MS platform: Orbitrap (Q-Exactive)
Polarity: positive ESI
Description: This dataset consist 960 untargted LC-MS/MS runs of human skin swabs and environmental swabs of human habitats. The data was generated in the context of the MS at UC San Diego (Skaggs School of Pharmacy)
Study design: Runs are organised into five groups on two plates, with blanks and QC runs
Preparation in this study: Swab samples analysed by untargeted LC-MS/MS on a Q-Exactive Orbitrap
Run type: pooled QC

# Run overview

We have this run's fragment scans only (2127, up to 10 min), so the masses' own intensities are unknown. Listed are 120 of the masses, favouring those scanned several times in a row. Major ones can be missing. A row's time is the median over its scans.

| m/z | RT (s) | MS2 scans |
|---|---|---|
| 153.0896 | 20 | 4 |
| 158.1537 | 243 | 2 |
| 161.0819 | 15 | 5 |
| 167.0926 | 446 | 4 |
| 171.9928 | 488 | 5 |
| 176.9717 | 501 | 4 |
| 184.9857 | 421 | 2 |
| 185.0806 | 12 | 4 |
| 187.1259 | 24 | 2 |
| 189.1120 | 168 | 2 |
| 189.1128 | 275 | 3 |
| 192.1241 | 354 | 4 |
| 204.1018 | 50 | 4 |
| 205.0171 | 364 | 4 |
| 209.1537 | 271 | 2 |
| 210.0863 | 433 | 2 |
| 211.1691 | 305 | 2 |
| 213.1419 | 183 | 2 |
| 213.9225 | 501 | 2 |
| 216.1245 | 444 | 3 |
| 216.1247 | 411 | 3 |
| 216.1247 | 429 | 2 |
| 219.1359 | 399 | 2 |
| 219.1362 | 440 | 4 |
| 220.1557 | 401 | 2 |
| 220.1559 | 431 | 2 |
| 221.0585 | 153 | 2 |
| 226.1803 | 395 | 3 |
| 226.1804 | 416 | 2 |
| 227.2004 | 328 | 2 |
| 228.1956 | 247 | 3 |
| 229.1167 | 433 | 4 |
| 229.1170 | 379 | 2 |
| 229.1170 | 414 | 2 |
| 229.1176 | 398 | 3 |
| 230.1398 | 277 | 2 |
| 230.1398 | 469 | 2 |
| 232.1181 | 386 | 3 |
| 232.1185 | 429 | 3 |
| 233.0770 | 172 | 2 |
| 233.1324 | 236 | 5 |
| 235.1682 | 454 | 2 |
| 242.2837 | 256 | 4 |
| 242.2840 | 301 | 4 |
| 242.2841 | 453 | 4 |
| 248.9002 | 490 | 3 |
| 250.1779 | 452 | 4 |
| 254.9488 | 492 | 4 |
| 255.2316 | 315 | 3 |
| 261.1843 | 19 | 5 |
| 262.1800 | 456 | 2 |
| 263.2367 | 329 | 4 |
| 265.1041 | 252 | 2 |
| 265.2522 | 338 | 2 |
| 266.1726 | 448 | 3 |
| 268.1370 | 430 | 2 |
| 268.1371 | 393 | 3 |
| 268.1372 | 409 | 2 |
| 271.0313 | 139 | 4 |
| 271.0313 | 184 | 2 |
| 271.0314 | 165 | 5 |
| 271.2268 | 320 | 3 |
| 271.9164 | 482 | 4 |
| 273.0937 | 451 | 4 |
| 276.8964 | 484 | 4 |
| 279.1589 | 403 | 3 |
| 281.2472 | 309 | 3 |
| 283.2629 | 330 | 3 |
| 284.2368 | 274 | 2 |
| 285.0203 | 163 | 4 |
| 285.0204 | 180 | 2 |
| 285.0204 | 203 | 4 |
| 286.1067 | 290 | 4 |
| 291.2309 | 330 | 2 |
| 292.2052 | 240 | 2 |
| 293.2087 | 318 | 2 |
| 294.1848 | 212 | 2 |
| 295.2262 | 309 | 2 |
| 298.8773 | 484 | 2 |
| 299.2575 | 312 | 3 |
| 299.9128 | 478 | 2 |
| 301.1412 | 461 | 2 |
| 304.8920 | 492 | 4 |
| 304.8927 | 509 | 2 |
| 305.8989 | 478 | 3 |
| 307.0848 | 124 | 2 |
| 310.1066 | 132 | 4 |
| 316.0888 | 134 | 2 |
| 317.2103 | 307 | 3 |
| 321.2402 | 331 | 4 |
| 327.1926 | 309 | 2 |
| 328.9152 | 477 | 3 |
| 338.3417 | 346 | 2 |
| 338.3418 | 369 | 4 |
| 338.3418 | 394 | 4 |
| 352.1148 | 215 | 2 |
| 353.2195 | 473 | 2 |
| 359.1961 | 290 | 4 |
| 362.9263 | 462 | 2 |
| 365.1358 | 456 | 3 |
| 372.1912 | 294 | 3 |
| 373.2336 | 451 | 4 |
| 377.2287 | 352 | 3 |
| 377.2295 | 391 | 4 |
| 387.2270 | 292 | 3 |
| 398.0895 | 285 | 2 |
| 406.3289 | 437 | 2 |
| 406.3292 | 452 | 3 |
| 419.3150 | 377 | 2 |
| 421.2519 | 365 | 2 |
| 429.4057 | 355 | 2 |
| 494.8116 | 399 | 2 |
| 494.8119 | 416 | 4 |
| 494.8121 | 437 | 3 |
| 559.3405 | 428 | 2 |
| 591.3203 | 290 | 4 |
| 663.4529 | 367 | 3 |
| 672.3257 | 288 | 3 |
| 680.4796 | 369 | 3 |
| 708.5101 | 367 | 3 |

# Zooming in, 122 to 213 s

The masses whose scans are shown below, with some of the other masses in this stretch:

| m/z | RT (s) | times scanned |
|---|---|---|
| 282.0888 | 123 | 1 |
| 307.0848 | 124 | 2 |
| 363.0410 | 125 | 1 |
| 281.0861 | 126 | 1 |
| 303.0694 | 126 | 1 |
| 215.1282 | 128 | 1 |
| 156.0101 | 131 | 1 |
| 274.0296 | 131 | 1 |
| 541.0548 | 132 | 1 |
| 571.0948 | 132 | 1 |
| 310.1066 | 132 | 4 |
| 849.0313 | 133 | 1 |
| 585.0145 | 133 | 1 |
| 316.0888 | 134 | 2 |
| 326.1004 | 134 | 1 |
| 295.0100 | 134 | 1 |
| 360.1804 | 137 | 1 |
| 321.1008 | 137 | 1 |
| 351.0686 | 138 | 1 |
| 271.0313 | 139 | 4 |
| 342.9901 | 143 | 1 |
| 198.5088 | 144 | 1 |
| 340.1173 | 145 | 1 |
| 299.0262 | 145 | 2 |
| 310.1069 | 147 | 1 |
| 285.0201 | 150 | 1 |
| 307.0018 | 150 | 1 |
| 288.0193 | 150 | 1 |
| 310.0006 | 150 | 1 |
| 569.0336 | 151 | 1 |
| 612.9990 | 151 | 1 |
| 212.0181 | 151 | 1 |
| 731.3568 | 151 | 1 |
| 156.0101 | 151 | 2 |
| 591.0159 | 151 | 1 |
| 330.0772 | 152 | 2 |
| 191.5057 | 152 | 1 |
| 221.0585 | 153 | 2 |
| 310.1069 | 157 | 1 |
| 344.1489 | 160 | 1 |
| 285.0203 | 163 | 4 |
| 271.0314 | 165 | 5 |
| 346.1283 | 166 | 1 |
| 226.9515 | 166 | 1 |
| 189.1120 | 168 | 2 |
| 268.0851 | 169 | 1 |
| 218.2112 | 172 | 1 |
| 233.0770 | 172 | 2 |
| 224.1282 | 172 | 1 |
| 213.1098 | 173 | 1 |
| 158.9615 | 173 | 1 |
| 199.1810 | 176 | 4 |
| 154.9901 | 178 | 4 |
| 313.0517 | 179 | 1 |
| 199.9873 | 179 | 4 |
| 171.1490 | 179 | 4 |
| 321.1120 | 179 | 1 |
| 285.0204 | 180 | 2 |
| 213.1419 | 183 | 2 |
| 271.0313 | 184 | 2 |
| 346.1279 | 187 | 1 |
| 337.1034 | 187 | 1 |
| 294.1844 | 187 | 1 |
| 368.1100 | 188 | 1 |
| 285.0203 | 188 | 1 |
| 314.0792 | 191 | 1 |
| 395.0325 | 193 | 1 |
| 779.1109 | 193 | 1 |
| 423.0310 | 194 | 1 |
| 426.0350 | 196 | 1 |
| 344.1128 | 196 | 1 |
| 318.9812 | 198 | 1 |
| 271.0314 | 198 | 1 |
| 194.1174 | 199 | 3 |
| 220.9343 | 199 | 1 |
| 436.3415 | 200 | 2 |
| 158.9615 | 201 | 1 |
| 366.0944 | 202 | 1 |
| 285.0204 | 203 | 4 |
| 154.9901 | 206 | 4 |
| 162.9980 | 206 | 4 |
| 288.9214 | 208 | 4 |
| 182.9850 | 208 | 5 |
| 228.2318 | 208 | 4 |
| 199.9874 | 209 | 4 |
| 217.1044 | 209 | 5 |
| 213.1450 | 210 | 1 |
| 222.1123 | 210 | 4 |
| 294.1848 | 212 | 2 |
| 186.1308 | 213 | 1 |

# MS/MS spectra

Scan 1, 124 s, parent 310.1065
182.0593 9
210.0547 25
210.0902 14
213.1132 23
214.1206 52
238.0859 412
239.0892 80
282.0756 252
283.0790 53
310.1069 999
Ion formula C18H16NO4+; adduct and structure open. This ion alone may not settle the call.

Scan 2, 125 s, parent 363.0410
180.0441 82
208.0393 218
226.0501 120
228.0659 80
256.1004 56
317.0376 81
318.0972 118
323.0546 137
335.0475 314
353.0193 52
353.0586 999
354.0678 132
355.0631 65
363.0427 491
Likely metal adduct ion. Estimated probability 0.62.

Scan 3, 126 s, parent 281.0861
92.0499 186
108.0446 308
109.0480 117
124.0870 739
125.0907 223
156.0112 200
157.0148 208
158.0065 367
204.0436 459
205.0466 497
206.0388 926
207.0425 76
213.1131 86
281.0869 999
Small ions: 124.0870 C6H10N3+.

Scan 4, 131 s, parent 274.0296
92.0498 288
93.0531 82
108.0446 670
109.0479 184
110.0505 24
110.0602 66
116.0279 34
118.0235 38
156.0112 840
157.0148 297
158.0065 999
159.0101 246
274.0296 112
Tentative formulas, best first: C11H13ClNO3S+ 0.11. Small ions: 108.0446 C6H6NO+, 92.0498 C6H6N+.

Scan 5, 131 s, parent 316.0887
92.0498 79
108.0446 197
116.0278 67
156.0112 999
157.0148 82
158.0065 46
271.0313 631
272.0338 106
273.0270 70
Precursor loses C2H7N to 271.0313. Small ions: 108.0446 C6H6NO+, 92.0498 C6H6N+.

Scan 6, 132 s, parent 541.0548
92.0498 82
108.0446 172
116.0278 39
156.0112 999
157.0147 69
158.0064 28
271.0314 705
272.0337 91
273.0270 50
Possibly a dimer of the ion at 271.0314. Small ions: 108.0446 C6H6NO+, 92.0498 C6H6N+.

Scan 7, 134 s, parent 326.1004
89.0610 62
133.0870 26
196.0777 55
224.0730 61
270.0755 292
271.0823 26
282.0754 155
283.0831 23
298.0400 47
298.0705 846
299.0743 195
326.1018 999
Ion C18H16NO5+, likely [M+H]+ of C18H15NO5; structure open. Estimated probability 0.74.
Peaks: 326.1018: precursor | 298.0705: C16H12NO5+ (loss of C2H4)

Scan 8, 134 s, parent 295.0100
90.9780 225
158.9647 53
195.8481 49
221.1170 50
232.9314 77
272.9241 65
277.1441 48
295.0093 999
Likely inorganic or metal-containing ion. Estimated probability 0.65.

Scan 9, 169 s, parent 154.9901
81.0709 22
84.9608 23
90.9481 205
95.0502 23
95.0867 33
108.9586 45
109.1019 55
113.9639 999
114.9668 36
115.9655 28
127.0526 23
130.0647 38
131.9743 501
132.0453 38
Reads as iron adduct ion (FeC4H7N2O+). Estimated probability 0.92.

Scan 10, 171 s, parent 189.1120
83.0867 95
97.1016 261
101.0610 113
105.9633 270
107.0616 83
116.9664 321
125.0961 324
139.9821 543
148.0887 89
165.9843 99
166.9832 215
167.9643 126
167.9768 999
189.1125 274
Best ion formula, uncertain: C9H17O4+. Some main peaks are unassigned, so the spectrum may be mixed.

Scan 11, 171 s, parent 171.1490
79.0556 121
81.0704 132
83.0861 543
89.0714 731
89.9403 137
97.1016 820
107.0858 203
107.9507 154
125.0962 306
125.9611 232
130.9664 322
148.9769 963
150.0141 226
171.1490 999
Best ion formula, uncertain: C9H19N2O+. Estimated probability 0.69.
Peaks: 171.1490: precursor | 125.0962: C8H13O+ (loss of CH6N2) | 107.0858: C8H11+ | 97.1016: C7H13+ (loss of C2H6N2O) | 89.0714: C3H9N2O+ (loss of C6H10) | 83.0861: C6H11+ (loss of C3H8N2O) | 81.0704: C6H9+ (loss of C3H10N2O)
Candidates for C9H18N2O [M+H]+, with the chance of each: 1-Cyclohexyl-3-ethylurea, CCNC(=O)NC1CCCCC1, p=0.23 | none of these, p=0.77

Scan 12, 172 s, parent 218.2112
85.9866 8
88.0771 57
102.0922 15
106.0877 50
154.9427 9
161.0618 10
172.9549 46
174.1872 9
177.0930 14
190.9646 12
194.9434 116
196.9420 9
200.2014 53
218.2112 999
Ion formula C12H28NO2+; adduct and structure open.

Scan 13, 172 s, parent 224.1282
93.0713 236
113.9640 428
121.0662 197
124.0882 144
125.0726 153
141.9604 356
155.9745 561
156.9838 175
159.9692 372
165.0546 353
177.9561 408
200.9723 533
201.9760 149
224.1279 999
Best ion formula, uncertain: C12H18NO3+. This scan alone may not settle the call. Some main peaks are unassigned, so the spectrum may be mixed.

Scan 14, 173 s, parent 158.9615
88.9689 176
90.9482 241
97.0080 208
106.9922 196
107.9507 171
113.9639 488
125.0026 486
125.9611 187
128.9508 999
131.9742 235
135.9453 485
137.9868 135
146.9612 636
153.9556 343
Likely salt cluster ion. Estimated probability 0.80.

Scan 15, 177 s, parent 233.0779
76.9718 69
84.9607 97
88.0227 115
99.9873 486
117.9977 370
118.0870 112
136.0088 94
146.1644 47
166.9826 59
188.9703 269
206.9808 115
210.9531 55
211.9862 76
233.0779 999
Ion formula C11H14NaO4+; adduct and structure open. This ion alone may not settle the call. Some main peaks are unassigned, so the spectrum may be mixed.

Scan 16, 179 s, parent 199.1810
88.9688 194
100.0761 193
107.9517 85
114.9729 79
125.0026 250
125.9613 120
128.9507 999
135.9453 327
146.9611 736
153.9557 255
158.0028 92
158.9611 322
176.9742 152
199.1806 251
Best ion formula, uncertain: C11H23N2O+. The call may need more than this one scan. Some main peaks are unassigned, so the spectrum may be mixed.

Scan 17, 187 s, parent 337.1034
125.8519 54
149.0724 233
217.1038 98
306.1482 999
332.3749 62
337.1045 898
Best ion formula, uncertain: C18H18NaO5+. This ion alone may not settle the call. Some main peaks are unassigned, so the spectrum may be mixed.

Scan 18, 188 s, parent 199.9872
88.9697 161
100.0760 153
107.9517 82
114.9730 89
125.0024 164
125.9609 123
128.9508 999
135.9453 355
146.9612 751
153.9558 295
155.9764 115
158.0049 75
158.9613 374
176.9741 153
Likely inorganic or metal-containing ion. Estimated probability 0.80.

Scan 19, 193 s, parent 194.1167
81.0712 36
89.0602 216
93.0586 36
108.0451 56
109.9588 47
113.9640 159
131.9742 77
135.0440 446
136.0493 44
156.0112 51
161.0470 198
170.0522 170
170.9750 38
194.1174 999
Ion formula C11H16NO2+; adduct and structure open. This scan alone may not settle the call. Estimated probability 0.92.
Peaks: 194.1174: precursor | 135.0440: C8H7O2+ (loss of C3H9N) | 108.0451: C6H6NO+ (loss of C5H10O)

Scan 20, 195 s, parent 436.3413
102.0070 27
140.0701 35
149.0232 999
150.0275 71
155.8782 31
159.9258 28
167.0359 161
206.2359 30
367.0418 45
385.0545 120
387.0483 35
Best ion formula, uncertain: C26H46NO4+. This scan alone may not settle the call. Estimated probability 0.89.
Peaks: 149.0232: C8H5O3+
Candidates for C26H42O4 [M+NH4]+, with the chance of each: Dinonyl phthalate, CCCCCCCCCOC(=O)c1ccccc1C(=O)OCCCCCCCCC, p=0.16 | 2-octadecoxycarbonylbenzoic acid, CCCCCCCCCCCCCCCCCCOC(=O)c1ccccc1C(=O)O, p=0.07 | Octyl decyl phthalate, CCCCCCCCCCOC(=O)c1ccccc1C(=O)OCCCCCCCC, p=0.05 | 2-(11-methylheptadecoxycarbonyl)benzoic acid, CCCCCCC(C)CCCCCCCCCCOC(=O)c1ccccc1C(=O)O, p=0.03 | Di(2,6-dimethyl-4-heptyl) phthalate, CC(C)CC(CC(C)C)OC(=O)c1ccccc1C(=O)OC(CC(C)C)CC(C)C, p=0.03 | none of these, p=0.66

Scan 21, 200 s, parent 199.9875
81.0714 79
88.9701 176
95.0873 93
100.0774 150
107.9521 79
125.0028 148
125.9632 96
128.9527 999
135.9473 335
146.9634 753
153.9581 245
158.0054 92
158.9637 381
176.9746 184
Likely inorganic or metal-containing ion. Estimated probability 0.80.

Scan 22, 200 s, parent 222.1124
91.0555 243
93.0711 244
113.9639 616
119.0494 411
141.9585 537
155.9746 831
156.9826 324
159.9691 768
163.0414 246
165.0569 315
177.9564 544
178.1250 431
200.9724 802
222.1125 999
Ion formula C12H16NO3+; adduct and structure open. This scan alone may not settle the call. Some main peaks are unassigned, so the spectrum may be mixed.

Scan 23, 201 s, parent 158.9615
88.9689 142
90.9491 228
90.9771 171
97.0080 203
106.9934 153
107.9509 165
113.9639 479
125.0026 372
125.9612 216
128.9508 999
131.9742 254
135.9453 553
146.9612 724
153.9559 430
Likely salt cluster ion. Estimated probability 0.80.

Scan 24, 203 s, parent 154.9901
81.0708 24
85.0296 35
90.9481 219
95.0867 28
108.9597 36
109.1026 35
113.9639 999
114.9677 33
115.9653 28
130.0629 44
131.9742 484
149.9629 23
Likely inorganic or metal-containing ion. Estimated probability 0.80.

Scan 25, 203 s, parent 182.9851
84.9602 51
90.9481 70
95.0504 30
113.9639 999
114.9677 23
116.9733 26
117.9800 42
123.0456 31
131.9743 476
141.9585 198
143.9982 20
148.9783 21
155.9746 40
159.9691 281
Likely inorganic or metal-containing ion. Estimated probability 0.80.

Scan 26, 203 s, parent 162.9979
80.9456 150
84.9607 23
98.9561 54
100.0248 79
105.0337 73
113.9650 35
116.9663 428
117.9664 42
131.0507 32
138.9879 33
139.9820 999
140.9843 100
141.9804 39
Likely inorganic or metal-containing ion. Estimated probability 0.80.

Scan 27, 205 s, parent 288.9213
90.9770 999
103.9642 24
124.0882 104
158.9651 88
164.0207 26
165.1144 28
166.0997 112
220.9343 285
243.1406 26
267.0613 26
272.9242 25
Likely inorganic or metal-containing ion. Estimated probability 0.80.

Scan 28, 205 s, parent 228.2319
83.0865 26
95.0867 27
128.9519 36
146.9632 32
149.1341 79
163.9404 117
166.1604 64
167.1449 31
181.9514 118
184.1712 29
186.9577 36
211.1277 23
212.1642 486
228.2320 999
Best ion formula, uncertain: C14H30NO+. This scan alone may not settle the call.

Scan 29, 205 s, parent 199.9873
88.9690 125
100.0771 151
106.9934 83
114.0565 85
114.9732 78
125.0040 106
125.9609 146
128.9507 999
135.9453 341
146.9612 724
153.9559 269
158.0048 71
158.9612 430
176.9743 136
Likely inorganic or metal-containing ion. Estimated probability 0.80.

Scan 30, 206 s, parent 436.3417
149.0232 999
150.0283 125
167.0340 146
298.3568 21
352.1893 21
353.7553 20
Ion C26H46NO4+, likely [M+NH4]+ of C26H42O4; structure open. Estimated probability 0.84.
Peaks: 167.0340: C8H7O4+ | 149.0232: C8H5O3+
Candidates for C26H42O4 [M+NH4]+, with the chance of each: Dinonyl phthalate, CCCCCCCCCOC(=O)c1ccccc1C(=O)OCCCCCCCCC, p=0.10 | dinonan-2-yl benzene-1,3-dicarboxylate, CCCCCCCC(C)OC(=O)c1cccc(C(=O)OC(C)CCCCCCC)c1, p=0.03 | Di(2,6-dimethyl-4-heptyl) phthalate, CC(C)CC(CC(C)C)OC(=O)c1ccccc1C(=O)OC(CC(C)C)CC(C)C, p=0.03 | none of these, p=0.84

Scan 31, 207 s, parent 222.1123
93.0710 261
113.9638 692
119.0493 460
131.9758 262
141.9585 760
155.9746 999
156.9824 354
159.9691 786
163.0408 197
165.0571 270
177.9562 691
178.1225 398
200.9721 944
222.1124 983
Ion formula C12H16NO3+; adduct and structure open. This scan alone may not settle the call. Some main peaks are unassigned, so the spectrum may be mixed.

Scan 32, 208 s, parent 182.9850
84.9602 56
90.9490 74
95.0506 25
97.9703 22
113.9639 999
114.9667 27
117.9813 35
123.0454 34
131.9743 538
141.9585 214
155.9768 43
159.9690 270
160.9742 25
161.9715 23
Likely inorganic or metal-containing ion. Estimated probability 0.80.

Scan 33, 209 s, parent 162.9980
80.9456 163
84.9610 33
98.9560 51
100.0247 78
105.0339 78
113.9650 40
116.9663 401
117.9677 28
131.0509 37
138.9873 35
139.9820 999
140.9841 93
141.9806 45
Likely inorganic or metal-containing ion. Estimated probability 0.80.

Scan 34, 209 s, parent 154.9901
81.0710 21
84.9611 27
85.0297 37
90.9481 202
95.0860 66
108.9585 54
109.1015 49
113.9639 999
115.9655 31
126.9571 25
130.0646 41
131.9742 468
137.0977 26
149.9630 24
Reads as iron adduct ion (FeC4H7N2O+). Estimated probability 0.92.

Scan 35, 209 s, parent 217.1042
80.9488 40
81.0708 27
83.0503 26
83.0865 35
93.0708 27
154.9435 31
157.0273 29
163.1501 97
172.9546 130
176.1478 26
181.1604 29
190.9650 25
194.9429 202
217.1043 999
Likely inorganic or metal-containing ion. This scan alone may not settle the call. Estimated probability 0.78.

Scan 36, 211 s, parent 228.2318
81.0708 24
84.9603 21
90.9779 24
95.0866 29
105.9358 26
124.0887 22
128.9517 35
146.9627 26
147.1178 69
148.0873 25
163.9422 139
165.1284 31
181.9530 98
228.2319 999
Ion formula C14H30NO+; adduct and structure open. This scan alone may not settle the call.

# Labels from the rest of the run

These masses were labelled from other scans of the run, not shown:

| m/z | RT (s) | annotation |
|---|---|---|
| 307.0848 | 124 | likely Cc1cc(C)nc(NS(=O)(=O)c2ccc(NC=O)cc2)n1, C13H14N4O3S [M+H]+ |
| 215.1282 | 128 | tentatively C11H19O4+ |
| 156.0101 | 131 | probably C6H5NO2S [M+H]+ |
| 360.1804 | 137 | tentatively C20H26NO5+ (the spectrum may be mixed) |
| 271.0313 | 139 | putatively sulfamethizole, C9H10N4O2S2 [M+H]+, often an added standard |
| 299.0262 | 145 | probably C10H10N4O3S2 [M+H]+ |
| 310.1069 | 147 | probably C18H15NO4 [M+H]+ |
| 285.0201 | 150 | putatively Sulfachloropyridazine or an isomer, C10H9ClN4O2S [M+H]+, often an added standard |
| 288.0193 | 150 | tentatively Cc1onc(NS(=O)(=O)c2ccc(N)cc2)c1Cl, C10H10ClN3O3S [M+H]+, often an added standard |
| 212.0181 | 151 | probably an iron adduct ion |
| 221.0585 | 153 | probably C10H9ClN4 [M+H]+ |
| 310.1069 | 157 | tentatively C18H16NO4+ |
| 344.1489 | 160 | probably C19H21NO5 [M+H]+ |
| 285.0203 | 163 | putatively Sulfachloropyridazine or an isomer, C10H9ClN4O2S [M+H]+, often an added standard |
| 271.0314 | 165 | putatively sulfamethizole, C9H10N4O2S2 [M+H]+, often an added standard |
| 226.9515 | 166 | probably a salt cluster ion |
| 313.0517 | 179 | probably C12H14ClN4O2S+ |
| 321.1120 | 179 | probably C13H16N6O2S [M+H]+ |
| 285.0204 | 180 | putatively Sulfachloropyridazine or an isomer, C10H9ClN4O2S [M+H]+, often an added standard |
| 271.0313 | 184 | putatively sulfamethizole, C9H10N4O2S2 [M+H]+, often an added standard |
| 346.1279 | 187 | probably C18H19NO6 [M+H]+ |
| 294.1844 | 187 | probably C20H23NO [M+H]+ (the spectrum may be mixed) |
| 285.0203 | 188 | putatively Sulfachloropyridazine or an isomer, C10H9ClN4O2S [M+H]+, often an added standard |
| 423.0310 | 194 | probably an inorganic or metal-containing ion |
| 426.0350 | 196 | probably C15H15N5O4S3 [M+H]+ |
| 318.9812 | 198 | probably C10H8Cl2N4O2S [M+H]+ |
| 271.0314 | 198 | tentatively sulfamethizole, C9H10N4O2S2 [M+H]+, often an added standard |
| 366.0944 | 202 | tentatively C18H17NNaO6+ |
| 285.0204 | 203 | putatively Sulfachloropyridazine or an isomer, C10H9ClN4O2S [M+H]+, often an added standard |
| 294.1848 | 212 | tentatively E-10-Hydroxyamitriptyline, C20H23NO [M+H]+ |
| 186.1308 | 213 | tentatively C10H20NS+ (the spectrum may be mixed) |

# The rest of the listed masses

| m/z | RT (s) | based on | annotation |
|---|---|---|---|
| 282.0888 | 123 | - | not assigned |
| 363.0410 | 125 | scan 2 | probably a metal adduct ion |
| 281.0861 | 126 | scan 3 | not assigned |
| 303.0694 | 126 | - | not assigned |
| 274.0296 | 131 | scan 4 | not assigned |
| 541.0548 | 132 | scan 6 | not assigned |
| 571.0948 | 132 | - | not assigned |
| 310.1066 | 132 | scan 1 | probably C18H16NO4+ |
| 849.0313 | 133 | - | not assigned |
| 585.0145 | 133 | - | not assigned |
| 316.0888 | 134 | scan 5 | not assigned |
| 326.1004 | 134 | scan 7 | probably C18H15NO5 [M+H]+ |
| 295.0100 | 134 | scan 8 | probably an inorganic or metal-containing ion |
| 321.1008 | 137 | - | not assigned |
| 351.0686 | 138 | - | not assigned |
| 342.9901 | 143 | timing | probably [M+2Na-H]+ of the molecule that gives 299.0262 (C10H10N4O3S2) |
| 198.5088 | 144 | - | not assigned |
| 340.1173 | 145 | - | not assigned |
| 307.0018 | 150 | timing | probably [M+Na]+ of the molecule that gives 285.0201 (putatively Sulfachloropyridazine or an isomer), often an added standard |
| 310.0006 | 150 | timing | probably [M+Na]+ of the molecule that gives 288.0193 (tentatively Cc1onc(NS(=O)(=O)c2ccc(N)cc2)c1Cl), often an added standard |
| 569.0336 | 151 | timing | probably [2M+H]+ of the molecule that gives 285.0201 (putatively Sulfachloropyridazine or an isomer), often an added standard |
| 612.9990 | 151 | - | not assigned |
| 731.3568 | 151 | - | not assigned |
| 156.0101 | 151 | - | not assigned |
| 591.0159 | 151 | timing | probably [2M+Na]+ of the molecule that gives 285.0201 (putatively Sulfachloropyridazine or an isomer), often an added standard |
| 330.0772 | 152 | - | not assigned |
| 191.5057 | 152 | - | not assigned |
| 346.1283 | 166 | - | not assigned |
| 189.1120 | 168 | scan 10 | tentatively C9H17O4+ (the spectrum may be mixed) |
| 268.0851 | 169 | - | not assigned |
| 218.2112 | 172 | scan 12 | probably C12H28NO2+ |
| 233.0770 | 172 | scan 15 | probably C11H14NaO4+ (the spectrum may be mixed) |
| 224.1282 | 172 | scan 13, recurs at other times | tentatively C12H18NO3+ (the spectrum may be mixed) (perhaps background, or a peak's tail) |
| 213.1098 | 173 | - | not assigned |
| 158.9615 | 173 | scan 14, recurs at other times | probably a salt cluster ion (perhaps background, or a peak's tail) |
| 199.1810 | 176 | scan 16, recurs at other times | tentatively C11H23N2O+ (the spectrum may be mixed) (perhaps background, or a peak's tail) |
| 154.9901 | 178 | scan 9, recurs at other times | probably an iron adduct ion (perhaps background, or a peak's tail) |
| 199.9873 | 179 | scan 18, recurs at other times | probably an inorganic or metal-containing ion (perhaps background, or a peak's tail) |
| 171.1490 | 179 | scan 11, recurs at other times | tentatively C9H19N2O+ (perhaps background, or a peak's tail) |
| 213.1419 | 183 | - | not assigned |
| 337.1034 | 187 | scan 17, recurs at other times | tentatively C18H18NaO5+ (the spectrum may be mixed) (perhaps background, or a peak's tail) |
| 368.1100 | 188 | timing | probably [M+Na]+ of the molecule that gives 346.1279 (C18H19NO6) |
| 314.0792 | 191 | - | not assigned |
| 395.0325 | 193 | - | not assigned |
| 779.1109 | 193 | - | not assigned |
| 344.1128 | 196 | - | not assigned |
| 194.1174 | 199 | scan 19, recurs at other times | probably C11H16NO2+ (perhaps background, or a peak's tail) |
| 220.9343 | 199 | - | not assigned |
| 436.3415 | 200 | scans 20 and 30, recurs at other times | probably C26H42O4 [M+NH4]+ (perhaps background, or a peak's tail) |
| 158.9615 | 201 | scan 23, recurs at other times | probably a salt cluster ion (perhaps background, or a peak's tail) |
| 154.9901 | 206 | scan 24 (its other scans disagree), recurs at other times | probably an inorganic or metal-containing ion (perhaps background, or a peak's tail) |
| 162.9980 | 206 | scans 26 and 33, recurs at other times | probably an inorganic or metal-containing ion (perhaps background, or a peak's tail) |
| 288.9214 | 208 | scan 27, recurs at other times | probably an inorganic or metal-containing ion (perhaps background, or a peak's tail) |
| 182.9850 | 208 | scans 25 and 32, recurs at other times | probably an inorganic or metal-containing ion (perhaps background, or a peak's tail) |
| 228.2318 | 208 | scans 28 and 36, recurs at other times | tentatively C14H30NO+ (perhaps background, or a peak's tail) |
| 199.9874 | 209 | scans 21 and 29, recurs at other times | probably an inorganic or metal-containing ion (perhaps background, or a peak's tail) |
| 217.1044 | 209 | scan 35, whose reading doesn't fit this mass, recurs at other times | not assigned (perhaps background, or a peak's tail) |
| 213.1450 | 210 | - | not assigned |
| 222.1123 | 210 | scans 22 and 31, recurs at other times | probably C12H16NO3+ (the spectrum may be mixed) (perhaps background, or a peak's tail) |

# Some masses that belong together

- At 145 s, 2 masses probably come from one molecule, C10H10N4O3S2: 299.0262 [M+H]+ and 342.9901 [M+2Na-H]+.
- At 150 s, 4 masses probably come from one molecule, putatively Sulfachloropyridazine or an isomer (C10H9ClN4O2S), often an added standard: 285.0201 [M+H]+, 307.0018 [M+Na]+, 569.0336 [2M+H]+ and 591.0159 [2M+Na]+.
- At 150 s, 2 masses probably come from one molecule, tentatively Cc1onc(NS(=O)(=O)c2ccc(N)cc2)c1Cl (C10H10ClN3O3S), often an added standard: 288.0193 [M+H]+ and 310.0006 [M+Na]+.
- At 187 s, 2 masses probably come from one molecule, C18H19NO6: 346.1279 [M+H]+ and 368.1100 [M+Na]+.